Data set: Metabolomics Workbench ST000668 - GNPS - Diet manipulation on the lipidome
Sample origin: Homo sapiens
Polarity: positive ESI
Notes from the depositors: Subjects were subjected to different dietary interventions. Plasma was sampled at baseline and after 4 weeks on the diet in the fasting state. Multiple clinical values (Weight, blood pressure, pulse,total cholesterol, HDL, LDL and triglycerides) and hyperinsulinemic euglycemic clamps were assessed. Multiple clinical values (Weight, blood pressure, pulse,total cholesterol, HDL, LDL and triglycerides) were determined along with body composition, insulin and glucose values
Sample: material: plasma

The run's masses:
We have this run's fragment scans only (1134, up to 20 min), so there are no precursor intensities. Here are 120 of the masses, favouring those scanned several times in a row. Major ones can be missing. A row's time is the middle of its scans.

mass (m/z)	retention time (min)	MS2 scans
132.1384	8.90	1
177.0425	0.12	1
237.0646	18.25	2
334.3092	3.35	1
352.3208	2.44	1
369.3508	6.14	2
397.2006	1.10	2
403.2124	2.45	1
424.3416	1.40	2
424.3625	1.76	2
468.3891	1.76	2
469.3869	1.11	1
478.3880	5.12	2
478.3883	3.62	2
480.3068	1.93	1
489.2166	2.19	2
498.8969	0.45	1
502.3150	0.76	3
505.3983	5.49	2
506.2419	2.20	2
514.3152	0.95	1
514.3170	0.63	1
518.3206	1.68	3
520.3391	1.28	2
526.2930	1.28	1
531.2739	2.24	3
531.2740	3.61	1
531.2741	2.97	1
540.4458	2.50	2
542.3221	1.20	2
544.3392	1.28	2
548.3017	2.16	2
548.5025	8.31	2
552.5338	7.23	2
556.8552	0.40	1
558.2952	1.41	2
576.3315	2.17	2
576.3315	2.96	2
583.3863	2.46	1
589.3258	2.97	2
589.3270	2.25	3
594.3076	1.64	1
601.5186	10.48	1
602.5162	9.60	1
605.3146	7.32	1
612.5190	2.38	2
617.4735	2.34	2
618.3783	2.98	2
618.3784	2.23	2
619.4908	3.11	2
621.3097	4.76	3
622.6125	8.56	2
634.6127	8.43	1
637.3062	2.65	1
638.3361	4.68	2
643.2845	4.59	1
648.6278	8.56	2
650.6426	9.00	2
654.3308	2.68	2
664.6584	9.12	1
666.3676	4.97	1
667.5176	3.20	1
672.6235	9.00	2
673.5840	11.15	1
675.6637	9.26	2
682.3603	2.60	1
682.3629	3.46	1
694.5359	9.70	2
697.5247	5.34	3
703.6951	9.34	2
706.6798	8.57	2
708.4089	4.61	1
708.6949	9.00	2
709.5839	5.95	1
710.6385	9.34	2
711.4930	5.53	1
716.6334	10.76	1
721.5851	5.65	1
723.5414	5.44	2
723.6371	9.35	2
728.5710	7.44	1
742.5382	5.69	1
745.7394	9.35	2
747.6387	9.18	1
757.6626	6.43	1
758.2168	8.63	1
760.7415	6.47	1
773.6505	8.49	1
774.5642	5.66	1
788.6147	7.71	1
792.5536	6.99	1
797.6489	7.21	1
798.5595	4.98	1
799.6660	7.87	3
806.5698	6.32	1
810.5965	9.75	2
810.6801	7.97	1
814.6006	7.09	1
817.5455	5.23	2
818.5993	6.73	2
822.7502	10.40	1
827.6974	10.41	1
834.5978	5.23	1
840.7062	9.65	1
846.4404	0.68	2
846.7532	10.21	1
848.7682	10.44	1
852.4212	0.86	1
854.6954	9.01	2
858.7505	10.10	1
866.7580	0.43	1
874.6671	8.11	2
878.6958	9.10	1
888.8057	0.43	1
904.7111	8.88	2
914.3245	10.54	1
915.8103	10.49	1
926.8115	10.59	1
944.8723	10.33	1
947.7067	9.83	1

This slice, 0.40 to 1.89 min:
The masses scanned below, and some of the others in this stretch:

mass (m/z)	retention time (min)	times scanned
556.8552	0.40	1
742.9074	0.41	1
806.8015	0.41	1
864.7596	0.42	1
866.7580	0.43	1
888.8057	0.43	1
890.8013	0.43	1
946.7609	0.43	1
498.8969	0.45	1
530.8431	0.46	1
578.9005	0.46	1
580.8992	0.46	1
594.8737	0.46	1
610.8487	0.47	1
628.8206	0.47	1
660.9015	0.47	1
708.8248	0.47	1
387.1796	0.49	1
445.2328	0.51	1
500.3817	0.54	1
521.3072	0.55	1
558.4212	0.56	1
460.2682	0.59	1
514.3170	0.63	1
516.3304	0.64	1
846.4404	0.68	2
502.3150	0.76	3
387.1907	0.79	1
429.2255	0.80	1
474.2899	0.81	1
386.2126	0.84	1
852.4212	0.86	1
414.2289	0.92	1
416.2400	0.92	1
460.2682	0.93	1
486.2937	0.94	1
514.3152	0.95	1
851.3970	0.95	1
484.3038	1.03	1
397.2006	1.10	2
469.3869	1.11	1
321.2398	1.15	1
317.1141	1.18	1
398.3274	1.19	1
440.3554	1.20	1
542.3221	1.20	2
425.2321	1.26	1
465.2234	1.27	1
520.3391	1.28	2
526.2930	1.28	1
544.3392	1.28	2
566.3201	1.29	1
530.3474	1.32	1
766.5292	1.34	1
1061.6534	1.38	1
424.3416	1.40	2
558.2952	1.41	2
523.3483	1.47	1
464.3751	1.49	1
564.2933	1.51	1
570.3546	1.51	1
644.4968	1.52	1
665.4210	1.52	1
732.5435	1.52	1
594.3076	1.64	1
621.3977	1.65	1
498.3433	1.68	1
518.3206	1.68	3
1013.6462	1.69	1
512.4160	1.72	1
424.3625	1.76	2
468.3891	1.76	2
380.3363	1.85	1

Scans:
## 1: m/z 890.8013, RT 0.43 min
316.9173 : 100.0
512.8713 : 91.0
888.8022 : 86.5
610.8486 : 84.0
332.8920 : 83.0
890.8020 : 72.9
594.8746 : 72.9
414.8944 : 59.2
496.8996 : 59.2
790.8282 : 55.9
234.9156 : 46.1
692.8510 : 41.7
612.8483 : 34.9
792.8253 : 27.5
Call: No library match. Formula: undetermined. Precursor loses H3PO4 to 792.8253.

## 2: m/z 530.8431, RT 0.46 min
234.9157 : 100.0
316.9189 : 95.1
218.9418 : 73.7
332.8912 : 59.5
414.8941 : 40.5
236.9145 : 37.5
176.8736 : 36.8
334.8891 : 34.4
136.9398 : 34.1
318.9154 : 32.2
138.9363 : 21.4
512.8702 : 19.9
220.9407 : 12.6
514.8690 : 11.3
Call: Likely inorganic or metal-containing ion. Estimated probability 0.80.

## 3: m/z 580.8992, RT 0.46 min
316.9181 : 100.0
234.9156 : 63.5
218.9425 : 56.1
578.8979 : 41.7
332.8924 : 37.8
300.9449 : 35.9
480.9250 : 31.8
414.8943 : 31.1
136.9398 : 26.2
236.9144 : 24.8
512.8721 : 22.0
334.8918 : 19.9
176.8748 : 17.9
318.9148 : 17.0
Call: Likely inorganic or metal-containing ion. Estimated probability 0.80.

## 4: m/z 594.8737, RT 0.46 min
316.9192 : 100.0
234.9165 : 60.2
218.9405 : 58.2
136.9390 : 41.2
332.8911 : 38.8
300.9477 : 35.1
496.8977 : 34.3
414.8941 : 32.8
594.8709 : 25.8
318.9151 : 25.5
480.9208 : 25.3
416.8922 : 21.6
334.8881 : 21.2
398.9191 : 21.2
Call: Likely inorganic or metal-containing ion. Estimated probability 0.80.

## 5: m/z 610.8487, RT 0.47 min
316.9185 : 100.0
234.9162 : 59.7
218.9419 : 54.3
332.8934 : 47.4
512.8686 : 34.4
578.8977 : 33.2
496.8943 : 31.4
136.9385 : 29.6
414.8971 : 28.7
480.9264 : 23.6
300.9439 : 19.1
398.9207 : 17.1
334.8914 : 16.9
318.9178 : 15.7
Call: Likely inorganic or metal-containing ion. A better scan would help confirm this. Estimated probability 0.77.

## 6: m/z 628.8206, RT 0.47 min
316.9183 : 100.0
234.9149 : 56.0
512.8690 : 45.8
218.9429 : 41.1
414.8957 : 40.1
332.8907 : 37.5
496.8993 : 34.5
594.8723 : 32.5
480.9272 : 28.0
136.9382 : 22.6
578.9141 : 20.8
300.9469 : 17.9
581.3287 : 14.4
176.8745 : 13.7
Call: Likely inorganic or metal-containing ion. Estimated probability 0.65.

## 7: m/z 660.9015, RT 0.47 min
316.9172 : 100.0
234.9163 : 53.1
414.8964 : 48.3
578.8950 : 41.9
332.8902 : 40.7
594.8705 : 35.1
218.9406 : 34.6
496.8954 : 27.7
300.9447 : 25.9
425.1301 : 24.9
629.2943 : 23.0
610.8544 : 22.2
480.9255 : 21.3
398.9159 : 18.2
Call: Likely inorganic or metal-containing ion. Estimated probability 0.80.

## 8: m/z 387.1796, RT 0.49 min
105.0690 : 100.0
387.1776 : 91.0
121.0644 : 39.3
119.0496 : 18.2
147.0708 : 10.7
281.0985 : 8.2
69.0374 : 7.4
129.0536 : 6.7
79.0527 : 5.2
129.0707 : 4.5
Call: [M+H]+ of C22H26O6; best candidate, uncertain: Cc1ccc(C2OC3COC(c4ccc(C)cc4)OC3C(C(O)CO)O2)cc1. Estimated probability 0.60.
Candidates for C22H26O6 [M+H]+, with the chance of each: Cc1ccc(C2OC3COC(c4ccc(C)cc4)OC3C(C(O)CO)O2)cc1 60% | Cc1ccc(COC2OC3COC(c4ccc(C)cc4)OC3C(O)C2O)cc1 5% | something else 35%
Peak assignments: m/z 105.0690 C8H9+ | m/z 119.0496 C8H7O+ | m/z 121.0644 C8H9O+ | m/z 129.0536 C6H9O3+ | m/z 387.1776 C22H27O6+ (precursor)

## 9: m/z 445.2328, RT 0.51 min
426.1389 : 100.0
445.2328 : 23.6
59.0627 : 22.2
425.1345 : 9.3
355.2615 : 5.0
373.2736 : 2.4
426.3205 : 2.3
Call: Composition C24H33N2O6+; not identified further. This ion alone may not settle the call. Some main peaks are unassigned, so the spectrum may be mixed.

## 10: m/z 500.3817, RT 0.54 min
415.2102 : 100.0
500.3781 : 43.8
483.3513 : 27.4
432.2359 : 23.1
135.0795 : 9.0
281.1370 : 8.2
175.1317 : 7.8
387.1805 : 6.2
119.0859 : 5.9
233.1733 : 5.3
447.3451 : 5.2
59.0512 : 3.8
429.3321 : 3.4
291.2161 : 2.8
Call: Ion formula probably C24H54NO9+. A better scan would help confirm this. Some main peaks are unassigned, so the spectrum may be mixed.

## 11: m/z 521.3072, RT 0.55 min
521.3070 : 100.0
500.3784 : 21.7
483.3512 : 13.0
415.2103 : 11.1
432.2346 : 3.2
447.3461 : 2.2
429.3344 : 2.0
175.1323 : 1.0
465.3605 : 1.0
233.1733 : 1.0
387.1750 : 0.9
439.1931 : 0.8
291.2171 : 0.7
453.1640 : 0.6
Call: Ion formula probably C24H50KO9+. This ion alone may not settle the call.

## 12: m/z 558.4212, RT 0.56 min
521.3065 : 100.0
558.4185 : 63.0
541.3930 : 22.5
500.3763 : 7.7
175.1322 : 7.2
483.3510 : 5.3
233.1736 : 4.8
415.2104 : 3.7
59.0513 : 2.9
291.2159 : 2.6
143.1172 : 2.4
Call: Ion formula probably C27H60NO10+. A better scan would help confirm this. Some main peaks are unassigned, so the spectrum may be mixed.

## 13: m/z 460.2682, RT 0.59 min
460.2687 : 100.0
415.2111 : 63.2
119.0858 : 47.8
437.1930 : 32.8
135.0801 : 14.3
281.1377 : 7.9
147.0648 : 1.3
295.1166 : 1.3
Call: Ion formula probably C26H38NO6+. Estimated probability 0.59.
Peak assignments: m/z 119.0858 C9H11+ | m/z 135.0801 C9H11O+ | m/z 281.1377 C15H21O5+ | m/z 415.2111 C24H31O6+ | m/z 460.2687 C26H38NO6+ (precursor)

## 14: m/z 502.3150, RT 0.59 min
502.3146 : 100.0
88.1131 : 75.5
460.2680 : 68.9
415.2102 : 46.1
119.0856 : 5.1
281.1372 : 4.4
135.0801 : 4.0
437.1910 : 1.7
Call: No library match. Formula: undetermined. Precursor loses C3H6 to 460.2680. Low-mass fragments fit 119.0856 C9H11+.

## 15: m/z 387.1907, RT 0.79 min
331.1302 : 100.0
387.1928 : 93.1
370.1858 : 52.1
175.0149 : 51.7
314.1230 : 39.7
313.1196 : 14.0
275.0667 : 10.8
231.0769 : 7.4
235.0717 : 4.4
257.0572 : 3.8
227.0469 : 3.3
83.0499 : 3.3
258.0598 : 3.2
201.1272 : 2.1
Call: Ion formula probably C21H27N2O5+. This ion alone may not settle the call.

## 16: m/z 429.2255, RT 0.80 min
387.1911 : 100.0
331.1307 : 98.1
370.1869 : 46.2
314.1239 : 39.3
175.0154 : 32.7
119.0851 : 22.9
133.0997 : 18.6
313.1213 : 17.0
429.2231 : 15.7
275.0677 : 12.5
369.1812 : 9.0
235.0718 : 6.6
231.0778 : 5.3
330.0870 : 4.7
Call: Ion formula probably C25H33O6+. A better scan would help confirm this. Some main peaks are unassigned, so the spectrum may be mixed.

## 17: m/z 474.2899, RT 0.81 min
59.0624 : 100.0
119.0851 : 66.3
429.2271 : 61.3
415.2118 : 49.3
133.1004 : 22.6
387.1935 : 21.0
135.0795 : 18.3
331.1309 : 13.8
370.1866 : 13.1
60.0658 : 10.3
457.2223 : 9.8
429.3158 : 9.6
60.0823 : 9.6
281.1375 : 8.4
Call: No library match. Formula: undetermined. Low-mass fragments fit 133.1004 C10H13+, 119.0851 C9H11+.

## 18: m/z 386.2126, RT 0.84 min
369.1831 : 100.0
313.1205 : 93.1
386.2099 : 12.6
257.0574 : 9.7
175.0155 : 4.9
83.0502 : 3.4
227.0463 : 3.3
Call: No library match. Ranked ion formulas (unconfirmed): C26H28NO2+, score 0.26.

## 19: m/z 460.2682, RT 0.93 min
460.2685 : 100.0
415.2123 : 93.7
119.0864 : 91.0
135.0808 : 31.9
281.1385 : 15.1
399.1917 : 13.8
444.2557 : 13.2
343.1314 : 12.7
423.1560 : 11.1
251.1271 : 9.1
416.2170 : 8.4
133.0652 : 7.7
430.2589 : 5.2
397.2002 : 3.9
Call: Ion formula probably C26H38NO6+.

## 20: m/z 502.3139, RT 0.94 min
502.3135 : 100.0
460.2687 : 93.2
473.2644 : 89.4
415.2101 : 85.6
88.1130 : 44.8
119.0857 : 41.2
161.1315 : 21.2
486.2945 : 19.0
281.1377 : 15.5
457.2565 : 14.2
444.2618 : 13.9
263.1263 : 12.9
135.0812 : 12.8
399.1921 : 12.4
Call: Ion formula probably C29H44NO6+. Estimated probability 0.54.
Peak assignments: m/z 119.0857 C9H11+ | m/z 161.1315 C12H17+ | m/z 263.1263 C15H19O4+ | m/z 281.1377 C15H21O5+ | m/z 415.2101 C24H31O6+ | m/z 457.2565 C27H37O6+ | m/z 460.2687 C26H38NO6+ | m/z 486.2945 C29H42O6+• | m/z 502.3135 C29H44NO6+ (precursor)

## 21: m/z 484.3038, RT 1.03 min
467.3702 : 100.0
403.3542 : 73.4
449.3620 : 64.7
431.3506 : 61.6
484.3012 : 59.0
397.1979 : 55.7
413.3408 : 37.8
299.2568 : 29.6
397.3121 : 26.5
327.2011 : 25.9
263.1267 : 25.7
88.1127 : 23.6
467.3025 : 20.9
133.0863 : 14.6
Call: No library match. Formula: undetermined. Low-mass fragments fit 133.0863 C6H13O3+, 88.1127 C5H14N+.

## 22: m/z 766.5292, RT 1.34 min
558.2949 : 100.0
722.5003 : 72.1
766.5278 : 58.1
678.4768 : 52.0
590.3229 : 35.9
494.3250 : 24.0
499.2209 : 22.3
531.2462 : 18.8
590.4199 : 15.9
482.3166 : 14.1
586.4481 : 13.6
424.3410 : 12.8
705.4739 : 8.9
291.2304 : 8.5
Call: Ion formula probably C39H76NO13+. The call may need more than this one scan.

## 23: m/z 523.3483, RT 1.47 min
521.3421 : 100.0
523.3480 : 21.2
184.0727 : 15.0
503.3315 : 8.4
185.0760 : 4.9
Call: Ion formula probably C25H52N2O7P+. Some main peaks are unassigned, so the spectrum may be mixed.

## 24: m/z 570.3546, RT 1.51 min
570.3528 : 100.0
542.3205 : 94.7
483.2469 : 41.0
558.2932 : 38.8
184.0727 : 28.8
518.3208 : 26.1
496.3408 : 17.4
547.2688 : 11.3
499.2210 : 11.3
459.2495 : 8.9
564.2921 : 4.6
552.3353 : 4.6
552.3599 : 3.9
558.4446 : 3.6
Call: Level 3: LPC 22:5 | C30H52NO7P | [M+H]+. Double-bond position and branching are not determined.
Peak assignments: m/z 184.0727 C5H15NO4P+ | m/z 459.2495 C23H40O7P+ | m/z 483.2469 C25H40O7P+ | m/z 518.3208 C26H49NO7P+ | m/z 542.3205 C28H49NO7P+ | m/z 570.3528 C30H53NO7P+ (precursor)

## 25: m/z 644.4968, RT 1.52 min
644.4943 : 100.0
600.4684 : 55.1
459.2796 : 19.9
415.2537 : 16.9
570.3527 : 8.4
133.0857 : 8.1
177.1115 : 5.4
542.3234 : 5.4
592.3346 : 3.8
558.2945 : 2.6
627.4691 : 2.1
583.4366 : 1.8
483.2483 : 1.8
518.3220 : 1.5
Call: Ion formula probably C32H70NO11+. A better scan would help confirm this.

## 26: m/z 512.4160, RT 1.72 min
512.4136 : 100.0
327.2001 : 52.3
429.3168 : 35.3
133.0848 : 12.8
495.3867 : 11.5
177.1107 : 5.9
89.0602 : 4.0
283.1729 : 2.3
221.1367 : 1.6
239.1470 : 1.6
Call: C26H58NO8+; most likely C26H54O8 as [M+NH4]+. No structure assigned. Estimated probability 0.94. Class: Organooxygen compounds.
Candidates for C26H54O8 [M+NH4]+, with the chance of each: Dodecylheptaglycol, CCCCCCCCCCCCOCCOCCOCCOCCOCCOCCOCCO 18% | CCCCCCCCCCC(C)OCCOCCOCCOCCOCCOCCOCCO (in silico) 7% | CCCCCCCC(CCCC)OCCOCCOCCOCCOCCOCCOCCO 6% | something else 69%
Peak assignments: m/z 89.0602 C4H9O2+ | m/z 133.0848 C6H13O3+ | m/z 177.1107 C8H17O4+ | m/z 283.1729 C12H27O7+ | m/z 327.2001 C14H31O8+ | m/z 495.3867 C26H55O8+ | m/z 512.4136 C26H58NO8+ (precursor)

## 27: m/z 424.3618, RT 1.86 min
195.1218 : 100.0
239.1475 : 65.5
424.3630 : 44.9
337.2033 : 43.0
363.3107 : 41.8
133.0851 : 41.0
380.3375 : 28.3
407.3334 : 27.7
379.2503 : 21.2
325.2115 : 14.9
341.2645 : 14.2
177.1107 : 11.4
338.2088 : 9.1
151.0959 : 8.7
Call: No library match. Formula: undetermined. Precursor loses NH3 to 407.3334.

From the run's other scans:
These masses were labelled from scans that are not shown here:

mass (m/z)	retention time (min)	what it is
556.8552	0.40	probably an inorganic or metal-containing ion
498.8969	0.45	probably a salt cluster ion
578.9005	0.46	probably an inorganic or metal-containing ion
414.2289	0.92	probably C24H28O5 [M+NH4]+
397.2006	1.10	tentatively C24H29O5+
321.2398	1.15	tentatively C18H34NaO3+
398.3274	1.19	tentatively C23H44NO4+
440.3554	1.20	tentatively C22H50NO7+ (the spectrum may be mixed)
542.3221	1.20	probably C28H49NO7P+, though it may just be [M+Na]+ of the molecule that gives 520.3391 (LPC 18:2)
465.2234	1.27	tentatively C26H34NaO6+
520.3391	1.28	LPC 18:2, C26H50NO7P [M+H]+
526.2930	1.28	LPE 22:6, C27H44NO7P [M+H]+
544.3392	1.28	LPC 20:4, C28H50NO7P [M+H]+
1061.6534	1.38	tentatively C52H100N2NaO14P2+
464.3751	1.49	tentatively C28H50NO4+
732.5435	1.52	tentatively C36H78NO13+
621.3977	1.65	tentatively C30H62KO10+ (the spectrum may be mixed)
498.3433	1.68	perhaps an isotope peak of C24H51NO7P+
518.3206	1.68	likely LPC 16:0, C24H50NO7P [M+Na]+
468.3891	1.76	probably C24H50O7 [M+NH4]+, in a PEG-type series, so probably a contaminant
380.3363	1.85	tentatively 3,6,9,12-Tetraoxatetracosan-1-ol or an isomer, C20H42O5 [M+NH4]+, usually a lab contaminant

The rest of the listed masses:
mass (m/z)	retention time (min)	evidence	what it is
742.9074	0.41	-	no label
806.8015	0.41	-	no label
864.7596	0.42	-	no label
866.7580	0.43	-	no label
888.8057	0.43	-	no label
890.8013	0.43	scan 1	no label
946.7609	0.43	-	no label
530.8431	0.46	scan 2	probably an inorganic or metal-containing ion
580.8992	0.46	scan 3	probably an inorganic or metal-containing ion
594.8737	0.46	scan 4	probably an inorganic or metal-containing ion
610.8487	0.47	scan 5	probably an inorganic or metal-containing ion
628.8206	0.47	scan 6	probably an inorganic or metal-containing ion
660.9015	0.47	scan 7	probably an inorganic or metal-containing ion
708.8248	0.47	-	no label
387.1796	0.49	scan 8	tentatively Cc1ccc(C2OC3COC(c4ccc(C)cc4)OC3C(C(O)CO)O2)cc1, C22H26O6 [M+H]+
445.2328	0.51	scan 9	probably C24H33N2O6+ (the spectrum may be mixed)
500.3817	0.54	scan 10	tentatively C24H54NO9+ (the spectrum may be mixed)
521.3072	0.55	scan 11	tentatively C24H50KO9+
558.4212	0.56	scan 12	tentatively C27H60NO10+ (the spectrum may be mixed)
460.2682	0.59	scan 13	tentatively C26H38NO6+
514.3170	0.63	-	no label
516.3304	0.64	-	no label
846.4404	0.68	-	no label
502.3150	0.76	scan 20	tentatively C29H44NO6+
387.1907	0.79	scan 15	tentatively C21H27N2O5+
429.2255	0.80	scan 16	tentatively C25H33O6+ (the spectrum may be mixed)
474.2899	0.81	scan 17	no label
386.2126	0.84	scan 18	no label
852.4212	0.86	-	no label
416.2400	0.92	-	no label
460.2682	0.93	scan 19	tentatively C26H38NO6+
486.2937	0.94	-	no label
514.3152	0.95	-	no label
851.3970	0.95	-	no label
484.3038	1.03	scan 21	no label
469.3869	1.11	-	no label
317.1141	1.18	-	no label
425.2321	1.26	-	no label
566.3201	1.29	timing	probably [M+Na]+ of the molecule that gives 544.3392 (LPC 20:4)
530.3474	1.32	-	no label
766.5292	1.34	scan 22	tentatively C39H76NO13+
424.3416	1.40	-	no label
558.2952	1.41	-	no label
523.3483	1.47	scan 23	tentatively C25H52N2O7P+ (the spectrum may be mixed)
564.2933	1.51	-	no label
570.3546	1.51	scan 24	LPC 22:5, C30H52NO7P [M+H]+
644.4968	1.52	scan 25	tentatively C32H70NO11+, in a PEG-type series, so probably a contaminant
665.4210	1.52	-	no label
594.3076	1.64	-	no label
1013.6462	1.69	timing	probably [2M+Na]+ of the molecule that gives 518.3206 (likely LPC 16:0)
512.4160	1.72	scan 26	probably C26H54O8 [M+NH4]+, in a PEG-type series, so probably a contaminant
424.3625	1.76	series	probably a PEG-type polymer or detergent, one of a series 44.026 Da apart in neutral mass

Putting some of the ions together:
- At 1.28 min, 2 masses probably come from one molecule, LPC 20:4 (C28H50NO7P): 544.3392 [M+H]+ and 566.3201 [M+Na]+.
- At 1.68 min, 2 masses probably come from one molecule, likely LPC 16:0 (C24H50NO7P): 518.3206 [M+Na]+ and 1013.6462 [2M+Na]+.